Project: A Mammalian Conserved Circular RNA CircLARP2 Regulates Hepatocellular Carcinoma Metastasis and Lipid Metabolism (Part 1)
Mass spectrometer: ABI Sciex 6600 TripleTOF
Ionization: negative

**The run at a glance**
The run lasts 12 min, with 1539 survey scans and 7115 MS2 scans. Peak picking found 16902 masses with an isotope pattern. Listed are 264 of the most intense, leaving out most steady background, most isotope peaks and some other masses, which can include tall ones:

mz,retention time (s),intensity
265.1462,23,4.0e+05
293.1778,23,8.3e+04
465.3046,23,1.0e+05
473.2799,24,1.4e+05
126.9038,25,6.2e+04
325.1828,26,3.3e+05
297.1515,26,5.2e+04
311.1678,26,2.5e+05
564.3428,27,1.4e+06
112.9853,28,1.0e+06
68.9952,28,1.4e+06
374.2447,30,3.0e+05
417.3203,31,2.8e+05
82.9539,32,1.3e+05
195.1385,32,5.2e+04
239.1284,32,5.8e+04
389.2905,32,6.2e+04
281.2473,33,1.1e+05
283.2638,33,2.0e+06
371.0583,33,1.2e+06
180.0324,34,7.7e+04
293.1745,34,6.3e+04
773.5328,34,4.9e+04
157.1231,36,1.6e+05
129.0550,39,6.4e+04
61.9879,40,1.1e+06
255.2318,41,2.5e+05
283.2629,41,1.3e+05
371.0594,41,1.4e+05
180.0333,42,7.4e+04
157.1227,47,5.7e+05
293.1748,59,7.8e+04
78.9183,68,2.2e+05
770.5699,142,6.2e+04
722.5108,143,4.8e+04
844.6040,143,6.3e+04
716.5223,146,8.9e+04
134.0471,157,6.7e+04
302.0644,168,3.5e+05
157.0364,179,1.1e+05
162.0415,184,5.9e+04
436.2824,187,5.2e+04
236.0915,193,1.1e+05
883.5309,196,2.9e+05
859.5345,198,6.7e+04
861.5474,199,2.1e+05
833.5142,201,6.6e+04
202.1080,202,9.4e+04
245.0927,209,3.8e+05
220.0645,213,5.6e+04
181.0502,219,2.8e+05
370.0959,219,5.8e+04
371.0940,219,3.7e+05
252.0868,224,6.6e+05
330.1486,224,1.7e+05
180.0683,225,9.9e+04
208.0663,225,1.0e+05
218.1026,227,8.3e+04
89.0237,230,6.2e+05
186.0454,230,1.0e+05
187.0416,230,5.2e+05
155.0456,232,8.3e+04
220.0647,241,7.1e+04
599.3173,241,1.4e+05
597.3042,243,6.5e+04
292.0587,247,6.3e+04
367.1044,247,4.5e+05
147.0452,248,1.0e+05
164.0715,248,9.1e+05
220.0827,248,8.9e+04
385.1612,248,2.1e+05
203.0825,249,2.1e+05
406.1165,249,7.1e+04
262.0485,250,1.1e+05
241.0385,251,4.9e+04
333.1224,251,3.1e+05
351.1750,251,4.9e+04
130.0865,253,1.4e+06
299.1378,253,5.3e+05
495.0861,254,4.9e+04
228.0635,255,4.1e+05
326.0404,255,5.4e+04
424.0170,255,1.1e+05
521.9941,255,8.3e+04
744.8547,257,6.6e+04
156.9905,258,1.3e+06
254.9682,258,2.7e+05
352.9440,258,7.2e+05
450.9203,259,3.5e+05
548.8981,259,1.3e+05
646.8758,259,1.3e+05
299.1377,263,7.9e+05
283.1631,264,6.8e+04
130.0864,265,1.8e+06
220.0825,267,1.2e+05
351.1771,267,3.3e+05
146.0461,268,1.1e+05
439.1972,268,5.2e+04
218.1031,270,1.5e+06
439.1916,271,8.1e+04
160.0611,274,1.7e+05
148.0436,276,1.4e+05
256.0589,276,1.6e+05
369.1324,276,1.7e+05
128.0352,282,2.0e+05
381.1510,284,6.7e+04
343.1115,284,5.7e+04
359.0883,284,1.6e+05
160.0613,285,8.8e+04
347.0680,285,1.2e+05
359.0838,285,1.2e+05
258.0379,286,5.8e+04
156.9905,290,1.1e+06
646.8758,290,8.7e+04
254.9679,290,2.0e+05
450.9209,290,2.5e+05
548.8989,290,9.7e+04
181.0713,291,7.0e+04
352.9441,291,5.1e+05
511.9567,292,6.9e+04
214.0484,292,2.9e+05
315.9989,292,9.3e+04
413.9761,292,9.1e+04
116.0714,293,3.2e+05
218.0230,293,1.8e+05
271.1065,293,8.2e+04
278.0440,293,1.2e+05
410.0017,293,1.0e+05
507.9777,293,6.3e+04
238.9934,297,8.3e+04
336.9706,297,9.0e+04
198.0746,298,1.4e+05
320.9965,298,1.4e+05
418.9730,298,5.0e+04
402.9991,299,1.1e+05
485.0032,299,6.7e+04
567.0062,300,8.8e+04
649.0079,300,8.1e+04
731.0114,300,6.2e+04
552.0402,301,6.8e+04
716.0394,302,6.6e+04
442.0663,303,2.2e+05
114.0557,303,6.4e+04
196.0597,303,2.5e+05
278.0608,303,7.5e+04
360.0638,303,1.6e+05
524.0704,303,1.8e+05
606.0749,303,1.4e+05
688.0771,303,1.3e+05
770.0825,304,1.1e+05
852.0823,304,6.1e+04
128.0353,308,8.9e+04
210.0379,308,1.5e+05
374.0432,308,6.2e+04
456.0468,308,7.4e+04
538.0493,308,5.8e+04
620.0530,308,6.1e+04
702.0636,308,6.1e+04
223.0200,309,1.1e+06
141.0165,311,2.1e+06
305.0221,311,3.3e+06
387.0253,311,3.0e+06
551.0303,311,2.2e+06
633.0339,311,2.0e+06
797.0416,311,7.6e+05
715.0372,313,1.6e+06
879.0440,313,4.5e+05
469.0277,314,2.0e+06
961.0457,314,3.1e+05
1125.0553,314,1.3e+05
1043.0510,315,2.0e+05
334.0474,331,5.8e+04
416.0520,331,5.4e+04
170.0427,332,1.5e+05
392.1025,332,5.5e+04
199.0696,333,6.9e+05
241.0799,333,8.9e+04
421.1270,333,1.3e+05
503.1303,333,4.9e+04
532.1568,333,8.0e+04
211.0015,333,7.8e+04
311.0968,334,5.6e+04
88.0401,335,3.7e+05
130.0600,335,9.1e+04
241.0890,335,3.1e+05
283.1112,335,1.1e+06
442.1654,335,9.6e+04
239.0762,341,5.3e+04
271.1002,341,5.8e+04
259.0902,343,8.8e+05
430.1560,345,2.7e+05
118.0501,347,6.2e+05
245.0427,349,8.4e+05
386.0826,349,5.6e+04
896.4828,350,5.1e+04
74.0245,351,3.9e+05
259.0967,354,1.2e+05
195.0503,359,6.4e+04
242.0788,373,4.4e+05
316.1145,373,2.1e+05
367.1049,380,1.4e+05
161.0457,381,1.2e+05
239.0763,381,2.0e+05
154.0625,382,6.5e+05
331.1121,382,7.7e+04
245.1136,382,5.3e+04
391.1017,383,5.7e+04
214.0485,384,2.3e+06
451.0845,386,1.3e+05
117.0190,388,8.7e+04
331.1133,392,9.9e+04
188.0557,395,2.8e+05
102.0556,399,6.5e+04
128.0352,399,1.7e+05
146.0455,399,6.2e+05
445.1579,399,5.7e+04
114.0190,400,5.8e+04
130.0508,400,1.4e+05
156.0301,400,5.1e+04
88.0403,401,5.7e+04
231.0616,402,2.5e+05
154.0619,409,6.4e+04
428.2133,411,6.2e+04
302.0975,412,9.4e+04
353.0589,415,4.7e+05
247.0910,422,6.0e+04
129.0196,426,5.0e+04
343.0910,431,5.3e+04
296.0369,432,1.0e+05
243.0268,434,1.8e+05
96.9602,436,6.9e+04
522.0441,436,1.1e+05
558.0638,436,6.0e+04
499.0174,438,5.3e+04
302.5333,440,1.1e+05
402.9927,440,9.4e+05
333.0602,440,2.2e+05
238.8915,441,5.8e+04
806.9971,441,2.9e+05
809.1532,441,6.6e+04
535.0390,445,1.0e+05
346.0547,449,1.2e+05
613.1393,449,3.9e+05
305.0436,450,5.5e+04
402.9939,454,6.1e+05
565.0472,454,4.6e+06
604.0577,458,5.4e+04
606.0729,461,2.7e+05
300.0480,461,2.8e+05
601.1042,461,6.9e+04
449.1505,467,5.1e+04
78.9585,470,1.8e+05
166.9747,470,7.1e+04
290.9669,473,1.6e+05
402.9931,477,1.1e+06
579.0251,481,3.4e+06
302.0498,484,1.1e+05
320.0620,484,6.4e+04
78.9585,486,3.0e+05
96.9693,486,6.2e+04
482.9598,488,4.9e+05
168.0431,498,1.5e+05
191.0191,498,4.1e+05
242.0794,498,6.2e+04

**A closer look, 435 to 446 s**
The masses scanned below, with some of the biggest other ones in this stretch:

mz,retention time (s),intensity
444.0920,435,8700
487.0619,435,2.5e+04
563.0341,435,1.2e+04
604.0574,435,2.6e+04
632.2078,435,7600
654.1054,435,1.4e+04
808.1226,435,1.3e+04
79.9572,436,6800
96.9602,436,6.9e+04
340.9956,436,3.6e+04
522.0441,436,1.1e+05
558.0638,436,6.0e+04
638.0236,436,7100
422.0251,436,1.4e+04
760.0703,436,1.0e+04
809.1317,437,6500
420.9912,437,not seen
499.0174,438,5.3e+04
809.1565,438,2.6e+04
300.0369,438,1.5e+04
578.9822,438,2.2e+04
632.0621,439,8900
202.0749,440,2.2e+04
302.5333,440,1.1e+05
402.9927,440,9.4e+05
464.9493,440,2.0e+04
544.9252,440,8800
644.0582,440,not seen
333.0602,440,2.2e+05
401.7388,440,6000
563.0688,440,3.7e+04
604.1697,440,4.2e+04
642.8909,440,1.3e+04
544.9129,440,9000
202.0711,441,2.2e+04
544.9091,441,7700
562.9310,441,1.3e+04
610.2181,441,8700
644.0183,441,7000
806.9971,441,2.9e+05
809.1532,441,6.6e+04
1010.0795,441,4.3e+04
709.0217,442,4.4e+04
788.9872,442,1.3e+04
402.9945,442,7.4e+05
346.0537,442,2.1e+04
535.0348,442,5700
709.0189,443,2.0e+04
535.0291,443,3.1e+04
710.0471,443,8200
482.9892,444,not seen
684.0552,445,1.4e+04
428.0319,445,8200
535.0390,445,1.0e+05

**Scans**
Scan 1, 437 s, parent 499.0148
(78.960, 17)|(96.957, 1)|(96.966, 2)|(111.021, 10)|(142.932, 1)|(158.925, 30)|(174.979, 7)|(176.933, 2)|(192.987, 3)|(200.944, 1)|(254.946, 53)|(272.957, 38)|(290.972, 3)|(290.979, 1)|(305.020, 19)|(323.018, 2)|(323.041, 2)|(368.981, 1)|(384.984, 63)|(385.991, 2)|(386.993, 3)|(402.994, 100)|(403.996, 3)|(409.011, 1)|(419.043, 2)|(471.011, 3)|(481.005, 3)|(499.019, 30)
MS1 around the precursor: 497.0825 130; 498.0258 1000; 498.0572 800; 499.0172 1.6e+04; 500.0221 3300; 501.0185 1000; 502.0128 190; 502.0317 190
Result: Reads as inorganic or metal-containing ion.

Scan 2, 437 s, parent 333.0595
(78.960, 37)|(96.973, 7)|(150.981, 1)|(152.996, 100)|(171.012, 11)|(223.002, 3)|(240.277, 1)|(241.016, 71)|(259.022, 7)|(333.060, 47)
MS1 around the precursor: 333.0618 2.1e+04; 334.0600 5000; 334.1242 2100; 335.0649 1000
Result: Likely formula C9H19O11P ([M-H]-, ion C9H18O11P-). Likely class: Glycerophospholipids.
Fragment ions: m/z 78.960 O3P-; m/z 152.996 C3H6O5P-; m/z 259.022 C6H12O9P- (C3H6O2 lost); m/z 333.060 C9H18O11P- (precursor)
Possible structures for C9H19O11P [M-H]- (probability): Glycerylphosphoinositol, O=P(O)(OCC(O)CO)OC1C(O)C(O)C(O)C(O)C1O, p=0.49; O=P(O)(OCC(O)CO)OC1OC(CO)C(O)C(O)C1O, p=0.07; O=P(O)(OC(CO)CO)OC1C(O)C(O)C(O)C(O)C1O (in silico), p=0.03; not listed, p=0.41

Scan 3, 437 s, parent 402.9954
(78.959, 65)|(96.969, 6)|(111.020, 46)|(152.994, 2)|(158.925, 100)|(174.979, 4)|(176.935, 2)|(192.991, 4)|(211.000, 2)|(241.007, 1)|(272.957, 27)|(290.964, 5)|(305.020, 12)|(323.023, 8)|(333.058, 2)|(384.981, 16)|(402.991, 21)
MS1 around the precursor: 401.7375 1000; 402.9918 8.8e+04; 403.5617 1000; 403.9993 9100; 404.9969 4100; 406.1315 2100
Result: Neutral formula C9H14N2O12P2 ([M-H]-); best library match Uridine 5'-diphosphate, SMILES O=c1ccn(C2OC(COP(=O)(O)OP(=O)(O)O)C(O)C2O)c(=O)[nH]1. Compound class: Nucleosides, nucleotides, and analogues / Pyrimidine nucleotides.
Fragment ions: m/z 78.959 O3P- metaphosphate; m/z 96.969 H2O4P- dihydrogen phosphate; m/z 111.020 C4H3N2O2- from *n1ccc(=O)[nH]c1=O; m/z 174.979 C5H4O5P-; m/z 192.991 C5H6O6P-; m/z 305.020 C9H10N2O8P- from *P(=O)(O)OCC1OC(n2ccc(=O)[nH]c2=O)C(O)C1O; m/z 402.991 C9H13N2O12P2- (precursor)

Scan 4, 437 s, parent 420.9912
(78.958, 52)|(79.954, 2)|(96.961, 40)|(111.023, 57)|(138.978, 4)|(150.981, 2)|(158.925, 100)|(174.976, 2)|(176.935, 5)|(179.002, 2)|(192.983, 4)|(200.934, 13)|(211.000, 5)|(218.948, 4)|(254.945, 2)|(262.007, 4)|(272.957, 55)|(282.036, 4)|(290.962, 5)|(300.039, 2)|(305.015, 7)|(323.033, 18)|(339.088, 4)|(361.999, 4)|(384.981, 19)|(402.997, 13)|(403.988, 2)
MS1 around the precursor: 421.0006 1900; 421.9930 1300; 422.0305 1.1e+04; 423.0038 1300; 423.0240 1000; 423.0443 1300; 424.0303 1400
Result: Reads as inorganic or metal-containing ion.

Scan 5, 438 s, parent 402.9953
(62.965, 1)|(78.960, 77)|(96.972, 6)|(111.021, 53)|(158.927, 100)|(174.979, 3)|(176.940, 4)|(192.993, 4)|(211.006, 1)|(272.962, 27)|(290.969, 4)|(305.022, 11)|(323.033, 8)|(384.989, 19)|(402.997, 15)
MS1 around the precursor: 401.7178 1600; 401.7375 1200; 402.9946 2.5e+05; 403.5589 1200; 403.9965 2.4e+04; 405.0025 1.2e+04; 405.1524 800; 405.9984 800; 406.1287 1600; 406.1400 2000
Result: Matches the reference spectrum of Uridine 5'-diphosphate. Formula C9H14N2O12P2, ion [M-H]-, structure O=c1ccn(C2OC(COP(=O)(O)OP(=O)(O)O)C(O)C2O)c(=O)[nH]1. Class: Nucleosides, nucleotides, and analogues / Pyrimidine nucleotides.
Fragment ions: m/z 78.960 O3P- metaphosphate; m/z 174.979 C5H4O5P-; m/z 192.993 C4H7N2O3P2-; m/z 211.006 C4H9N2O4P2-; m/z 290.969 C5H9O10P2- from *C1OC(COP(=O)(O)OP(=O)(O)O)C(O)C1O; m/z 402.997 C9H13N2O12P2- (precursor)

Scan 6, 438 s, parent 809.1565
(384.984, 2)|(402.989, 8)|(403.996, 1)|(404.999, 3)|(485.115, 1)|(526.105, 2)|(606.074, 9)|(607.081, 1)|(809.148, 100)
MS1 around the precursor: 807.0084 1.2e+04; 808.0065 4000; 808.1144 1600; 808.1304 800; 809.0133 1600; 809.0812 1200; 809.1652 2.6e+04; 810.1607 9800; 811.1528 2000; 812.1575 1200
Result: Ion formula probably C25H39N4O22P2-.
Fragment ions: m/z 606.074 C17H26N3O17P2-; m/z 809.148 C25H39N4O22P2- (precursor)
Possible structures for C25H40N4O22P2 [M-H]- (probability): CC(=O)NC1C(OC2C(O)C(CO)OC(OP(=O)(O)OP(=O)(O)OCC3OC(n4ccc(=O)[nH]c4=O)C(O)C3O)C2NC(C)=O)OC(CO)C(O)C1O, p=0.24; CC(=O)NC1C(OC2C(CO)OC(OP(=O)(O)OP(=O)(O)OCC3OC(n4ccc(=O)[nH]c4=O)C(O)C3O)C(NC(C)=O)C2O)OC(CO)C(O)C1O, p=0.18; not listed, p=0.58

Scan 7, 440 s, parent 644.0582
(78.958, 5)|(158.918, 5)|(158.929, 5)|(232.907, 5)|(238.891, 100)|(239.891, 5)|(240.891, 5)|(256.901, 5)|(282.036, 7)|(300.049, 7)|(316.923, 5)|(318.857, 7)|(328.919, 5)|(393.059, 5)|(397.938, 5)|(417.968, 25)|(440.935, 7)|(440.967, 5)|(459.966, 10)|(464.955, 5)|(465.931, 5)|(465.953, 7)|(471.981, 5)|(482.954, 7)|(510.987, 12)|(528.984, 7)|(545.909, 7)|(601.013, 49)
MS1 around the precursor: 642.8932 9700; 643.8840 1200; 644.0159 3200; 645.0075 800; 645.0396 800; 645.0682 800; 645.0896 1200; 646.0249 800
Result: Reads as inorganic or metal-containing ion.

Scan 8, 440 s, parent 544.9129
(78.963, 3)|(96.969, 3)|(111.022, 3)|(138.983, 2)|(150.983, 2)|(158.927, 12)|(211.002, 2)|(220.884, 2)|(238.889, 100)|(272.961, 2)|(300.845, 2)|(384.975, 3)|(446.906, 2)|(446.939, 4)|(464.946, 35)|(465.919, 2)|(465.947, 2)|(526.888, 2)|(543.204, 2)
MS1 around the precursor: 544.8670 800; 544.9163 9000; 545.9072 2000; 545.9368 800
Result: Reads as inorganic or metal-containing ion.

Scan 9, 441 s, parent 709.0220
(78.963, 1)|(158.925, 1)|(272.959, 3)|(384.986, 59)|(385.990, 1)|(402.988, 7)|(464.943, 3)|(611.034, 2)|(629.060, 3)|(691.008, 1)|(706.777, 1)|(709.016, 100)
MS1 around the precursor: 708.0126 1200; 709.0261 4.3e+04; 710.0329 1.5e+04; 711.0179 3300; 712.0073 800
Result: Likely formula C18H25N4O20P3 ([M-H]-, ion C18H24N4O20P3-).

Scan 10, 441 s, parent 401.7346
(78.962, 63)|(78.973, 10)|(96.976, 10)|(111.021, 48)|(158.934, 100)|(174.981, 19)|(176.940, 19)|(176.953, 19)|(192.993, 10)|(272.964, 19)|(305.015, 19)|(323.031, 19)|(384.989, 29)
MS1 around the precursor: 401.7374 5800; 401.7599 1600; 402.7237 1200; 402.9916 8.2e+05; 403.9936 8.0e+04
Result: Reads as inorganic or metal-containing ion.

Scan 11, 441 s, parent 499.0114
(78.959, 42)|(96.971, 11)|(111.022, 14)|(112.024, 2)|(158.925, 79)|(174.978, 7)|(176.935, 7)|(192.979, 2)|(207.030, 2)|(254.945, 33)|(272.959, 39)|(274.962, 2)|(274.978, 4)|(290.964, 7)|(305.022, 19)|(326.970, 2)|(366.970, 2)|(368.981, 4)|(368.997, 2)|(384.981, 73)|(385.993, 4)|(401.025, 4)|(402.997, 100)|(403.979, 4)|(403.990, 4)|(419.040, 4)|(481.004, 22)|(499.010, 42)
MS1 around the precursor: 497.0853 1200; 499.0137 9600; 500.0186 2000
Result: Reads as inorganic or metal-containing ion.

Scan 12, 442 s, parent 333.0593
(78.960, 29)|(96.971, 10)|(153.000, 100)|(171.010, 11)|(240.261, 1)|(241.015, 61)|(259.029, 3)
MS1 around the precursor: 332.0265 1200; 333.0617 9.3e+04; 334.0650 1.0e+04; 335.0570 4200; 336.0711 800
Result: Ion formula probably C9H18O11P-. Another ion of the same compound would help confirm this. Some main peaks are unassigned, so the spectrum may be mixed.

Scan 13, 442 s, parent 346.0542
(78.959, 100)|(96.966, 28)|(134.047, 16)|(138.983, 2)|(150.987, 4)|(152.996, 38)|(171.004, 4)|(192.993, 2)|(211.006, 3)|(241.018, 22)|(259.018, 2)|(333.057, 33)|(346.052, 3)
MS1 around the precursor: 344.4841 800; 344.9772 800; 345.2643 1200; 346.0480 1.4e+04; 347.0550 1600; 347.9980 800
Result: [M-H]- of C10H14N5O7P, probably adenosine 5'-monophosphate, Nc1ncnc2c1ncn2C1OC(COP(=O)(O)O)C(O)C1O. Likely class: Purine nucleotides.
Fragment ions: m/z 78.959 O3P- metaphosphate; m/z 346.052 C10H13N5O7P- (precursor)
Possible structures for C10H14N5O7P [M-H]- (probability): adenosine 5'-monophosphate, Nc1ncnc2c1ncn2C1OC(COP(=O)(O)O)C(O)C1O, p=0.81; not listed, p=0.19

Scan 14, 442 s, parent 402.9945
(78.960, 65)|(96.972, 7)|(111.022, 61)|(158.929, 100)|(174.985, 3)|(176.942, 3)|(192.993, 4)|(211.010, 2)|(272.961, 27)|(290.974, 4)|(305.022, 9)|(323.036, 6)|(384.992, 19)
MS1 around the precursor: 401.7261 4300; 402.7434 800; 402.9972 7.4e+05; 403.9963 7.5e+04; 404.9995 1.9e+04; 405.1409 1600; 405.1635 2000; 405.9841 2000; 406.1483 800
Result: [M-H]- of Uridine 5'-diphosphate (C9H14N2O12P2); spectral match. O=c1ccn(C2OC(COP(=O)(O)OP(=O)(O)O)C(O)C2O)c(=O)[nH]1. Compound class: Pyrimidine nucleotides.
Fragment ions: m/z 78.960 O3P- metaphosphate; m/z 111.022 C2H8O3P-; m/z 192.993 C4H7N2O3P2-

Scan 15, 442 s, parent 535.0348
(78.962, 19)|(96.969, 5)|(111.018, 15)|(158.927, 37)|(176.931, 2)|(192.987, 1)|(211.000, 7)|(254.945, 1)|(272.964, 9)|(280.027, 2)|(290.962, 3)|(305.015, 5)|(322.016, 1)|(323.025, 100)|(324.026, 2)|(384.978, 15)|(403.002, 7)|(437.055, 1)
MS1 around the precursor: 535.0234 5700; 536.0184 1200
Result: Likely formula C14H22N2O16P2 ([M-H]-, ion C14H21N2O16P2-). Likely class: Pyrimidine nucleotides.
Fragment ions: m/z 96.969 H2O4P-; m/z 323.025 C10H11O12-

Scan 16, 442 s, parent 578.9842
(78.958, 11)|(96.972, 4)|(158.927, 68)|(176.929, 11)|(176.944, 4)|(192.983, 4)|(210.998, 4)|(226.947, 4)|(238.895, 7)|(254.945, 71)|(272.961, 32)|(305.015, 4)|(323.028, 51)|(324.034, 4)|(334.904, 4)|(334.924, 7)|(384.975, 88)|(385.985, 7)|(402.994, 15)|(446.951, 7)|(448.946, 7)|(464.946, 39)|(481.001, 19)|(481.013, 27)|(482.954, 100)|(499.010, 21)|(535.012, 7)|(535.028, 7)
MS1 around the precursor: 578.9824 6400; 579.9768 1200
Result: Reads as inorganic or metal-containing ion. A better scan would help confirm this.

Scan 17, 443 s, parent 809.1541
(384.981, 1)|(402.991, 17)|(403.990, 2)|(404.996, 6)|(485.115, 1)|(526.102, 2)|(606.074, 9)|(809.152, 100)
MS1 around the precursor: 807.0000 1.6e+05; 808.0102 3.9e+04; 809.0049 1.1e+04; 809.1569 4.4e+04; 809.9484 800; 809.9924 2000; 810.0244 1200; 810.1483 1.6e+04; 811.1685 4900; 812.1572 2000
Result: Ion formula probably C25H39N4O22P2-.
Fragment ions: m/z 606.074 C17H26N3O17P2-; m/z 809.152 C25H39N4O22P2- (precursor)
Possible structures for C25H40N4O22P2 [M-H]- (probability): CC(=O)NC1C(OC2C(O)C(CO)OC(OP(=O)(O)OP(=O)(O)OCC3OC(n4ccc(=O)[nH]c4=O)C(O)C3O)C2NC(C)=O)OC(CO)C(O)C1O, p=0.24; CC(=O)NC1C(OC2C(CO)OC(OP(=O)(O)OP(=O)(O)OCC3OC(n4ccc(=O)[nH]c4=O)C(O)C3O)C(NC(C)=O)C2O)OC(CO)C(O)C1O, p=0.18; not listed, p=0.58

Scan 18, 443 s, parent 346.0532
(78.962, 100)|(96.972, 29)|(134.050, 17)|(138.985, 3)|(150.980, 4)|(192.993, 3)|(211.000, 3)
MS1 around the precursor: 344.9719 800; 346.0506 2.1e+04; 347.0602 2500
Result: [M-H]- of adenosine 5'-monophosphate (C10H14N5O7P); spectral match. Nc1ncnc2c1ncn2C1OC(COP(=O)(O)O)C(O)C1O Alternative with the same formula: 3'-AMP (Nc1ncnc2c1ncn2C1OC(CO)C(OP(=O)(O)O)C1O). Belongs to Nucleosides, nucleotides, and analogues / Purine nucleotides.
Fragment ions: m/z 150.980 C3H4O5P-

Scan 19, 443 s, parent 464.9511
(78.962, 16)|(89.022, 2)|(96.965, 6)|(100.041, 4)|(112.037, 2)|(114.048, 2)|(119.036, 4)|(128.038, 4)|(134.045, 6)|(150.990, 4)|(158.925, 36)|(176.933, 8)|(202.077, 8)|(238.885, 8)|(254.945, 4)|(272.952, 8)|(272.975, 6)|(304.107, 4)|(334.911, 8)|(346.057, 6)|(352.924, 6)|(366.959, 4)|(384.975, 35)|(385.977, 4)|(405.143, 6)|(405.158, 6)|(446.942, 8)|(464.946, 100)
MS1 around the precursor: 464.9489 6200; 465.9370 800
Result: Precursor loses H2O to 446.942. By mass alone: 100.041 C4H6NO2-.

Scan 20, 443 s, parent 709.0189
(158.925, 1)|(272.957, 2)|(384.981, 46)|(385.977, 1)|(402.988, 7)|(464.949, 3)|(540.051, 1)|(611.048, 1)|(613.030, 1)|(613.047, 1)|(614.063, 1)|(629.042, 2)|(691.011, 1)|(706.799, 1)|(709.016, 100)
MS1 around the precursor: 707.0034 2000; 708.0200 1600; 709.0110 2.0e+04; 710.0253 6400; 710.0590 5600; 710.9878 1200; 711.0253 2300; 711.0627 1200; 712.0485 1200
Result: Likely formula C18H25N4O20P3 ([M-H]-, ion C18H24N4O20P3-). Likely class: Pyrimidine nucleotides.
Possible structures for C18H25N4O20P3 [M-H]- (probability): O=c1ccn(C2OC(COP(=O)(O)OP(=O)(O)OP(=O)(O)OCC3OC(n4ccc(=O)[nH]c4=O)C(O)C3O)C(O)C2O)c(=O)[nH]1, p=0.28; O=c1ccn(C2OC(COP(=O)(O)OC3C(COP(=O)(O)O)OC(n4ccc(=O)[nH]c4=O)C3O)C(OP(=O)(O)O)C2O)c(=O)[nH]1, p=0.15; O=c1ccn(C2OC(COP(=O)(OCC3OC(n4ccc(=O)[nH]c4=O)C(O)C3O)OP(=O)(O)OP(=O)(O)O)C(O)C2O)c(=O)[nH]1, p=0.10; O=c1ccn(C2OC(COP(=O)(O)OC3C(CO)OC(n4ccc(=O)[nH]c4=O)C3OP(=O)(O)OP(=O)(O)O)C(O)C2O)c(=O)[nH]1, p=0.06; O=c1ccn(C2OC(COP(=O)(O)OP(=O)(O)OC3C(COP(=O)(O)O)OC(n4ccc(=O)[nH]c4=O)C3O)C(O)C2O)c(=O)[nH]1 (in silico), p=0.04; not listed, p=0.37

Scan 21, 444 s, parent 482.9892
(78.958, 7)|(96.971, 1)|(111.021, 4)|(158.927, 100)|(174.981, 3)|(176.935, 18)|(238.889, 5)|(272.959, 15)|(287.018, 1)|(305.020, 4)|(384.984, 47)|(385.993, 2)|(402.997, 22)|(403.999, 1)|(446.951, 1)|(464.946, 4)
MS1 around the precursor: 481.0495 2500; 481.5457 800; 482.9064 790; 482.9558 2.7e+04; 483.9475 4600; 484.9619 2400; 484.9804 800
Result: Reads as inorganic or metal-containing ion.

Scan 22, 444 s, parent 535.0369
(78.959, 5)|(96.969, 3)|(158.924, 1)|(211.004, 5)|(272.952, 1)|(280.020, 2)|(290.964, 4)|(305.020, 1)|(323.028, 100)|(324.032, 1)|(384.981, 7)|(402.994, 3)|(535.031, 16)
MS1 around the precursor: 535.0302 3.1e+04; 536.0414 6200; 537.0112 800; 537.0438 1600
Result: Composition C14H21N2O16P2-; not identified further. Likely class: Pyrimidine nucleotides.
Fragment ions: m/z 78.959 O3P-; m/z 535.031 C14H21N2O16P2- (precursor)

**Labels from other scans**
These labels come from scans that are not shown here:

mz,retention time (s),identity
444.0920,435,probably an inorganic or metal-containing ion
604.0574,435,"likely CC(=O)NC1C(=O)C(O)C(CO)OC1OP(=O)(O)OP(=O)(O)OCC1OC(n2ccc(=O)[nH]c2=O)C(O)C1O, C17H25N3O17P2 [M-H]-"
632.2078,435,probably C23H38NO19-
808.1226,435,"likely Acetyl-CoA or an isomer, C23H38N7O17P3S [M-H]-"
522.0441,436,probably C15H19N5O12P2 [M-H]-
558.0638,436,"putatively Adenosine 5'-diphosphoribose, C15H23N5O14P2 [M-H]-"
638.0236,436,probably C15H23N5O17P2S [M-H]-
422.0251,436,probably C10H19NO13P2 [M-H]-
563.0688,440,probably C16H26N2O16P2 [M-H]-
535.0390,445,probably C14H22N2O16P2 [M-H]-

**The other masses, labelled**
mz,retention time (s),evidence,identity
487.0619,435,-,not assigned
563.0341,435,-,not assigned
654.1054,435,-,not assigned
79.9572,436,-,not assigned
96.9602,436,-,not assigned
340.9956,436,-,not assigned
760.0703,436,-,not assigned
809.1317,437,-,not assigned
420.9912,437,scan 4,"probably an inorganic or metal-containing ion (not in the survey scan, so doubtful)"
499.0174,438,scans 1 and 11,probably an inorganic or metal-containing ion
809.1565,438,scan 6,tentatively C25H39N4O22P2-
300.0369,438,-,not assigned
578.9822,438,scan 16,probably an inorganic or metal-containing ion
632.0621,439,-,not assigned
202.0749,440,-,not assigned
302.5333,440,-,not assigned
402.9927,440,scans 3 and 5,"putatively Uridine 5'-diphosphate, C9H14N2O12P2 [M-H]-"
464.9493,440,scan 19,not assigned
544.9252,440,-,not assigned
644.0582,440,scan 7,"probably an inorganic or metal-containing ion (not in the survey scan, so doubtful)"
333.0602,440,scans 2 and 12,probably C9H19O11P [M-H]-
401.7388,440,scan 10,probably an inorganic or metal-containing ion
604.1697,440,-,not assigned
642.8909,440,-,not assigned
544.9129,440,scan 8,probably an inorganic or metal-containing ion
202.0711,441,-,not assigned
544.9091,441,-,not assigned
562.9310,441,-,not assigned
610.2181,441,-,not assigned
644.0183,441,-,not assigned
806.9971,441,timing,probably [2M-H]- of the molecule that gives 402.9927 (putatively Uridine 5'-diphosphate)
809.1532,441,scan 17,tentatively C25H39N4O22P2-
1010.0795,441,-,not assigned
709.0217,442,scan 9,probably C18H25N4O20P3 [M-H]-
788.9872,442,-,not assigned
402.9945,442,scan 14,"putatively Uridine 5'-diphosphate, C9H14N2O12P2 [M-H]-"
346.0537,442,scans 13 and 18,"likely adenosine 5'-monophosphate, C10H14N5O7P [M-H]-"
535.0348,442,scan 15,probably C14H22N2O16P2 [M-H]-
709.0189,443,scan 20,probably C18H25N4O20P3 [M-H]-
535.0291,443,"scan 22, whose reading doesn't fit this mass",not assigned
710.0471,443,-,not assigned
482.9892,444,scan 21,"probably an inorganic or metal-containing ion (not in the survey scan, so doubtful)"
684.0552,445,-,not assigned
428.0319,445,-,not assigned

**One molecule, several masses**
- At 440 s, 2 masses probably come from one molecule, putatively Uridine 5'-diphosphate (C9H14N2O12P2): 402.9927 [M-H]- and 806.9971 [2M-H]-.